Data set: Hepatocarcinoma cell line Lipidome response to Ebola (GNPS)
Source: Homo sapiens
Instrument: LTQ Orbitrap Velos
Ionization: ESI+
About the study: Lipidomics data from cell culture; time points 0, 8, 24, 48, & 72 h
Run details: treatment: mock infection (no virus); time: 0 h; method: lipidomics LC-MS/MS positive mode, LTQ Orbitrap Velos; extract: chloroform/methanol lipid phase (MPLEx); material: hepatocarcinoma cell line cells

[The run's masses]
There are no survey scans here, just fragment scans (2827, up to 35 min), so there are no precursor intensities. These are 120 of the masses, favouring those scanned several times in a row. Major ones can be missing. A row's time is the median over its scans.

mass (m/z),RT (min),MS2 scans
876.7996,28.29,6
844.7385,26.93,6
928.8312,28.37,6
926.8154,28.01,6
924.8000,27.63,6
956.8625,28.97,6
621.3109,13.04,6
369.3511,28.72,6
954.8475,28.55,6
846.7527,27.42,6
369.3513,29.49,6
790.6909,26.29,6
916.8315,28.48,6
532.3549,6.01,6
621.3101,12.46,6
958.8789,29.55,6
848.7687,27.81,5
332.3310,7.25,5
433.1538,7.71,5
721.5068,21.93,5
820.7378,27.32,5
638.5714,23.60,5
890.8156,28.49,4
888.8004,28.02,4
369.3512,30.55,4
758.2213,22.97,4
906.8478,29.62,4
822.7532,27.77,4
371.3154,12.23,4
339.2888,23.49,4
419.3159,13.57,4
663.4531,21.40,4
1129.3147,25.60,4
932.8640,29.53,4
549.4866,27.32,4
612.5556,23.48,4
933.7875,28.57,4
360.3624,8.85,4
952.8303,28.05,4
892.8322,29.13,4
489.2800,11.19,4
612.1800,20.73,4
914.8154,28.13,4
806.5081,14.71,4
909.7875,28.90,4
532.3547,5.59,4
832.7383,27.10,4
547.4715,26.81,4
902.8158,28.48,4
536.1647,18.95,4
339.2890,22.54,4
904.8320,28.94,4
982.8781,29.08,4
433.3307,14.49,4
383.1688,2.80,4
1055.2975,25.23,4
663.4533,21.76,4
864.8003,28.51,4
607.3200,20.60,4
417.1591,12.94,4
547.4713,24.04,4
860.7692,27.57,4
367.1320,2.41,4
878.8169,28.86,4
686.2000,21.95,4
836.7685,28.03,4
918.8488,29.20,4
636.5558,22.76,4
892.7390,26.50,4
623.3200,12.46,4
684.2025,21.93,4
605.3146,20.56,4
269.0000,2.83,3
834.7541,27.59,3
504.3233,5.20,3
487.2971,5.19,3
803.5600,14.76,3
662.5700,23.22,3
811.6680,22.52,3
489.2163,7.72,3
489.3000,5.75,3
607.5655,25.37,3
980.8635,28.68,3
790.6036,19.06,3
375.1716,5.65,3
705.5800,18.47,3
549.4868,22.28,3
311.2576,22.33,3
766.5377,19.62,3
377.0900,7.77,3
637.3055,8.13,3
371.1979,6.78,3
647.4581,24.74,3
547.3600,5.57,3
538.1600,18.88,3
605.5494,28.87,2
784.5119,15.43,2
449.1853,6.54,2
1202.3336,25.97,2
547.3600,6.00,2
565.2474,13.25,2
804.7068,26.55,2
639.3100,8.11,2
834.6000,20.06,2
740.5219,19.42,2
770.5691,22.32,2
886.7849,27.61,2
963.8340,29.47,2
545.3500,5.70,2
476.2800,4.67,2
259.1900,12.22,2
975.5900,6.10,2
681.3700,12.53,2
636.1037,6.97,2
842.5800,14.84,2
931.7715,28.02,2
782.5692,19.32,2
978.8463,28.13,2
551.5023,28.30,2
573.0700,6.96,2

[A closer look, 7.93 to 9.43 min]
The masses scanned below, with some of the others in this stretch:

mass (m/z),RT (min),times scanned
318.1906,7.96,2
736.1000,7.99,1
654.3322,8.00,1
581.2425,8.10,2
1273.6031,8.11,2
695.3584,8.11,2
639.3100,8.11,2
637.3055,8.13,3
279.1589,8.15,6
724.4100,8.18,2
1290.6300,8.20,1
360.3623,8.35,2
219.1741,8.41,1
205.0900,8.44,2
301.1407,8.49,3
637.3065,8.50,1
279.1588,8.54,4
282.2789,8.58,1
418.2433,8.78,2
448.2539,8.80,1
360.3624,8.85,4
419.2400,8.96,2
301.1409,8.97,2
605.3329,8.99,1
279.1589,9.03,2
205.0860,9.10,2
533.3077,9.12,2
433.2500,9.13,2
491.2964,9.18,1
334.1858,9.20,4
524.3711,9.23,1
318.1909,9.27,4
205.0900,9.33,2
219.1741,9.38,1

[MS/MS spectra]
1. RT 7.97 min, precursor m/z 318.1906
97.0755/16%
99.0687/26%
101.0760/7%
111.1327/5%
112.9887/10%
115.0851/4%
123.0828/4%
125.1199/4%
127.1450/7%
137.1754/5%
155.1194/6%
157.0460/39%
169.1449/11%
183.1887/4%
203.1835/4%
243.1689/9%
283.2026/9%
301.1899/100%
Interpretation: The ion is C15H28NO6+. A better scan would help confirm this.

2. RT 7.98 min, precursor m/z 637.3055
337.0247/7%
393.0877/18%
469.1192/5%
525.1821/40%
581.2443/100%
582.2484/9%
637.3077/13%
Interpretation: Ion formula probably C33H51O8P2+.
Peaks:
  337.0247 C11H15O8P2+
  393.0877 C15H23O8P2+
  469.1192 C21H27O8P2+
  525.1821 C25H35O8P2+
  581.2443 C29H43O8P2+ loss of C4H8
  637.3077 C33H51O8P2+ (precursor)
Chance of each structure for C33H50O8P2 [M+H]+:
  CC(C)(C)c1ccc(OP2(=O)OCC3(CO2)COP(=O)(Oc2ccc(C(C)(C)C)cc2C(C)(C)C)OC3)c(C(C)(C)C)c1, p=0.47
  other, p=0.53

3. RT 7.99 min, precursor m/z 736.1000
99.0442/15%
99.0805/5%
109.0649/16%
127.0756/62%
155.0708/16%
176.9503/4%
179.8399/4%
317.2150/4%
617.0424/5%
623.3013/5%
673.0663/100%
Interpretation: Formula candidates: C22H32N3O21P2+, score 0.64. The first would be C22H31N3O21P2 as [M+H]+. If C22H32N3O21P2+: assigned product ions: 673.0663 C21H27N2O19P2+, 617.0424 C18H23N2O18P2+, 176.9503 C4H3O4P2+, 155.0708 C8H11O3+, 127.0756 C7H11O2+, 109.0649 C7H9O+, 99.0805 C6H11O+, 99.0442 C5H7O2+.

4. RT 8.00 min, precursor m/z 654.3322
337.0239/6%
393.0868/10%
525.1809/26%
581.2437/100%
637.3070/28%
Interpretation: Ion formula probably C33H54NO8P2+.
Peaks:
  337.0239 C11H15O8P2+
  393.0868 C15H23O8P2+
  525.1809 C25H35O8P2+
  581.2437 C29H43O8P2+ loss of C4H11N
  637.3070 C33H51O8P2+ loss of NH3
Chance of each structure for C33H50O8P2 [M+NH4]+:
  CC(C)(C)c1ccc(OP2(=O)OCC3(CO2)COP(=O)(Oc2ccc(C(C)(C)C)cc2C(C)(C)C)OC3)c(C(C)(C)C)c1, p=0.33
  other, p=0.67

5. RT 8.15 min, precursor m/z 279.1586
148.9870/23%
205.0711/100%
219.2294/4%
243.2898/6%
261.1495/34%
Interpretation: Ion formula probably C16H23O4+. Much of the strong signal is not assigned to this ion.

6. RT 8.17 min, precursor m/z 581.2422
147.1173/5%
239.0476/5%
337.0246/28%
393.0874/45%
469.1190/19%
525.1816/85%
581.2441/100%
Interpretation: Precursor loses C4H8 to 525.1816. Low-mass fragments fit 147.1173 C11H15+. Formula candidates: C29H43O8P2+, score 0.20.

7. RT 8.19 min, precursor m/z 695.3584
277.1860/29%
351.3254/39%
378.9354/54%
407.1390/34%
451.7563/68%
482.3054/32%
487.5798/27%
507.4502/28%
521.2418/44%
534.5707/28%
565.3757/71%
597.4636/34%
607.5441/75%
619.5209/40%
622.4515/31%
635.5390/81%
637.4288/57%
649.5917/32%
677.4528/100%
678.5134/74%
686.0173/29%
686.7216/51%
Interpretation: Ion formula probably C35H57N2O8P2+. This ion alone may not settle the call. Much of the strong signal is not assigned to this ion.

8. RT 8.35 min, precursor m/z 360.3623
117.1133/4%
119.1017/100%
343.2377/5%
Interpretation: Ion formula probably C25H46N+.

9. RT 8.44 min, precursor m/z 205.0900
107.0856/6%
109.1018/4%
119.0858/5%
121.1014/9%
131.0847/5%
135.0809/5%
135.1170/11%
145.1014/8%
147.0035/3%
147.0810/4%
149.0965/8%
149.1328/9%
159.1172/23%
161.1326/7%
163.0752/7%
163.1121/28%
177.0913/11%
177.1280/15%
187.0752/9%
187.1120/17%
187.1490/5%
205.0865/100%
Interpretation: Low-mass fragments fit 109.1018 C8H13+.

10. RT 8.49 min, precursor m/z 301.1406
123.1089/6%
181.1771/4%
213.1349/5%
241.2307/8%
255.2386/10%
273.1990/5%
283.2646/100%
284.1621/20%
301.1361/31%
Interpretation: The ion is C16H22NaO4+. This ion alone may not settle the call. Much of the strong signal is not assigned to this ion.

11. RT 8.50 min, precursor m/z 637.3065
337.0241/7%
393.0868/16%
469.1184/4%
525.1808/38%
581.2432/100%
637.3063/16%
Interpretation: Formula candidates: C29H49O15+, score 0.88. The first would be C29H48O15 as [M+H]+. If C29H49O15+: fragments: 581.2432 C25H41O15+, 525.1808 C21H33O15+, 469.1184 C17H25O15+, 393.0868 C11H21O15+.

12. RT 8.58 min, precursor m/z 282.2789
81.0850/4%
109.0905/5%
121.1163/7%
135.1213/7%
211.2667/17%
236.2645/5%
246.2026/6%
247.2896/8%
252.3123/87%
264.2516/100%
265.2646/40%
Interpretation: Ion formula probably C18H36NO+. Much of the strong signal is not assigned to this ion.

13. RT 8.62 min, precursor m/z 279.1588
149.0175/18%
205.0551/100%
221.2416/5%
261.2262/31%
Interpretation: The ion is C16H23O4+. A better scan would help confirm this. Much of the strong signal is not assigned to this ion.

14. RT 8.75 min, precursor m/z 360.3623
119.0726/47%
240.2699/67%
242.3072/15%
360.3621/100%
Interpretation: The ion is C25H46N+.

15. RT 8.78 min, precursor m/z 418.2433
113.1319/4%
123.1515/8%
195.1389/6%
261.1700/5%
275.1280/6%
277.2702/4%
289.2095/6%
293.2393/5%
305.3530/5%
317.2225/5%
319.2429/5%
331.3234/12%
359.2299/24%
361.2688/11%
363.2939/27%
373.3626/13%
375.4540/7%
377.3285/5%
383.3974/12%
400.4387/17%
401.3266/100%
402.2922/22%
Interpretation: Ion formula probably C20H36NO8+. A better scan would help confirm this. Much of the strong signal is not assigned to this ion.

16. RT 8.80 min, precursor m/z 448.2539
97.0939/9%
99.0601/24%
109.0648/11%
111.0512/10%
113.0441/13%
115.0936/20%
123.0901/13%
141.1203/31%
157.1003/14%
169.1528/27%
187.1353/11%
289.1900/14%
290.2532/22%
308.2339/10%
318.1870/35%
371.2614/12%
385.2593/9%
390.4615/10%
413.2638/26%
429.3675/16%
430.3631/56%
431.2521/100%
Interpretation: Ion formula probably C21H38NO9+.

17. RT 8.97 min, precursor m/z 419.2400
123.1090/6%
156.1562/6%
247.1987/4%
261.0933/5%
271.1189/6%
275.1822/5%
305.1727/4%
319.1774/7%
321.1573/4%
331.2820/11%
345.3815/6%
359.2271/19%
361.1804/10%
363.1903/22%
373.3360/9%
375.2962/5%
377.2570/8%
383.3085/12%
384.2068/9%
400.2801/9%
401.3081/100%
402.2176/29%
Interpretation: Ion formula probably C22H36NaO6+. A better scan would help confirm this. Much of the strong signal is not assigned to this ion.

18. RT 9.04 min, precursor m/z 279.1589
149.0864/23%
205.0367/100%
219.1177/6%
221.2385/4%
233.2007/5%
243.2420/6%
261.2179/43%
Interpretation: The ion is C16H23O4+. A better scan would help confirm this. Much of the strong signal is not assigned to this ion.

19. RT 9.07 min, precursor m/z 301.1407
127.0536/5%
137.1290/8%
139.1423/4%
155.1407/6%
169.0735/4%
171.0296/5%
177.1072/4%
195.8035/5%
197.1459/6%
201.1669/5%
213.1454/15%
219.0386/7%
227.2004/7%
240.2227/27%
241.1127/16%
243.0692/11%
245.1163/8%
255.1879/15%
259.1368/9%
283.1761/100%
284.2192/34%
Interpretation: Ion formula probably C16H22NaO4+. Much of the strong signal is not assigned to this ion.

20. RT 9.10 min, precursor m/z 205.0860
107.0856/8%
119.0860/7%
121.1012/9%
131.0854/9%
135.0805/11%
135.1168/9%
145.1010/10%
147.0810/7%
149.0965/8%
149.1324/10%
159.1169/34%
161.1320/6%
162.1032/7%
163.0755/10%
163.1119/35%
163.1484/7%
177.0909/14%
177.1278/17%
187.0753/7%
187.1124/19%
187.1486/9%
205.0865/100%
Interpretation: Ion formula probably C12H13O3+. A better scan would help confirm this.

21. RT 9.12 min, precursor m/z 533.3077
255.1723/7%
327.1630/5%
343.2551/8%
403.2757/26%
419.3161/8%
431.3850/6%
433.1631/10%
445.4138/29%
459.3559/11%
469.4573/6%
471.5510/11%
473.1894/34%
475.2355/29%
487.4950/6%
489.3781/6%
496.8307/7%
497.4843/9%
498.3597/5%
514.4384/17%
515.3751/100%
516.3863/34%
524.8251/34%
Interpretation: Ion formula probably C30H45O8+. A better scan would help confirm this. Much of the strong signal is not assigned to this ion.

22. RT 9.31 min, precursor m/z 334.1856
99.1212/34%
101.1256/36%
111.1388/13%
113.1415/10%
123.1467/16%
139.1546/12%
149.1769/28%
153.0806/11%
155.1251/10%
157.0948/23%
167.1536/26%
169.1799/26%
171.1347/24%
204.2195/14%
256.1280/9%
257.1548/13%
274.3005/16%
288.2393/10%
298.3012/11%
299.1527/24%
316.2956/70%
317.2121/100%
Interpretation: The ion is C15H28NO7+. A better scan would help confirm this. Much of the strong signal is not assigned to this ion.

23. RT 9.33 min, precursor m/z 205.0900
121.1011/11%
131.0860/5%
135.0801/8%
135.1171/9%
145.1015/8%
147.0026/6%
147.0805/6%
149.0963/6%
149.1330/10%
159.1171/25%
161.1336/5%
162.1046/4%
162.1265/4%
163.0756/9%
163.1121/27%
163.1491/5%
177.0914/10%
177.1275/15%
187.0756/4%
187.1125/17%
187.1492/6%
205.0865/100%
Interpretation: Ion formula probably C9H17O3S+. This spectrum alone may not be enough to confirm it.

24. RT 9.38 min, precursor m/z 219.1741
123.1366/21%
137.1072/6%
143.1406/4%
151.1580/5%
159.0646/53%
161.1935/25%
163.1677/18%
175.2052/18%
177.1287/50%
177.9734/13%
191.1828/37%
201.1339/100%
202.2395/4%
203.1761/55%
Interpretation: Ion formula probably C15H23O+. A better scan would help confirm this. Much of the strong signal is not assigned to this ion.

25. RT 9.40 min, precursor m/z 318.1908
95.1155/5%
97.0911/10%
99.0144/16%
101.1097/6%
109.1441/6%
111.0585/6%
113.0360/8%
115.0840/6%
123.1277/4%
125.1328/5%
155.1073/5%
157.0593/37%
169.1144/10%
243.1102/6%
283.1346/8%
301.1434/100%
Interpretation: The ion is C15H28NO6+. A better scan would help confirm this. Much of the strong signal is not assigned to this ion.

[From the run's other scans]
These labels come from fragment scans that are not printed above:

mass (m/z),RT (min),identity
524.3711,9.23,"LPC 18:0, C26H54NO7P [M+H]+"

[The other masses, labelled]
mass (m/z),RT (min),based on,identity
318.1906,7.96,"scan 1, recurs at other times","probably C15H28NO6+ (perhaps background, or a peak's tail)"
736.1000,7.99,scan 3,unassigned
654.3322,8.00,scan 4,tentatively C33H54NO8P2+
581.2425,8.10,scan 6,unassigned
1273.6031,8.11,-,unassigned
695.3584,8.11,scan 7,tentatively C35H57N2O8P2+ (the spectrum may be mixed)
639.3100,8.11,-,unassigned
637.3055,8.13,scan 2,tentatively C33H51O8P2+
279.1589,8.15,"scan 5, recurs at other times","tentatively C16H23O4+ (the spectrum may be mixed) (perhaps background, or a peak's tail)"
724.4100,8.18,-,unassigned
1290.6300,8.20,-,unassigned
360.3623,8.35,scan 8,tentatively C25H46N+
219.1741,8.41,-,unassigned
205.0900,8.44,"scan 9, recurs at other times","unassigned (perhaps background, or a peak's tail)"
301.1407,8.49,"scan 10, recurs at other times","probably C16H22NaO4+ (the spectrum may be mixed) (perhaps background, or a peak's tail)"
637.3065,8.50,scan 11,unassigned
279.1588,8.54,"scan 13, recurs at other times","probably C16H23O4+ (the spectrum may be mixed) (perhaps background, or a peak's tail)"
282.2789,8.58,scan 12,tentatively C18H36NO+ (the spectrum may be mixed)
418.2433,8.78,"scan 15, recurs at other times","tentatively C20H36NO8+ (the spectrum may be mixed) (perhaps background, or a peak's tail)"
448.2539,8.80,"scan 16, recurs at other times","tentatively C21H38NO9+ (perhaps background, or a peak's tail)"
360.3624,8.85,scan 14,probably C25H46N+
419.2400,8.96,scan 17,tentatively C22H36NaO6+ (the spectrum may be mixed)
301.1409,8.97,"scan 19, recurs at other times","tentatively C16H22NaO4+ (the spectrum may be mixed) (perhaps background, or a peak's tail)"
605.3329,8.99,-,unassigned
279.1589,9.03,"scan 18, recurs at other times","probably C16H23O4+ (the spectrum may be mixed) (perhaps background, or a peak's tail)"
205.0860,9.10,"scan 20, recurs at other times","tentatively C12H13O3+ (perhaps background, or a peak's tail)"
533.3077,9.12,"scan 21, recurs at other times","tentatively C30H45O8+ (the spectrum may be mixed) (perhaps background, or a peak's tail)"
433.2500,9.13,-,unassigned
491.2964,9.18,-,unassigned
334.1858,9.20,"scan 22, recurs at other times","probably C15H28NO7+ (the spectrum may be mixed) (perhaps background, or a peak's tail)"
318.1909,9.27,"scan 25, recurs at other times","probably C15H28NO6+ (the spectrum may be mixed) (perhaps background, or a peak's tail)"
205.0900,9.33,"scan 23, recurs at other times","tentatively C9H17O3S+ (perhaps background, or a peak's tail)"
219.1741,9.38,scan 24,tentatively C15H23O+ (the spectrum may be mixed)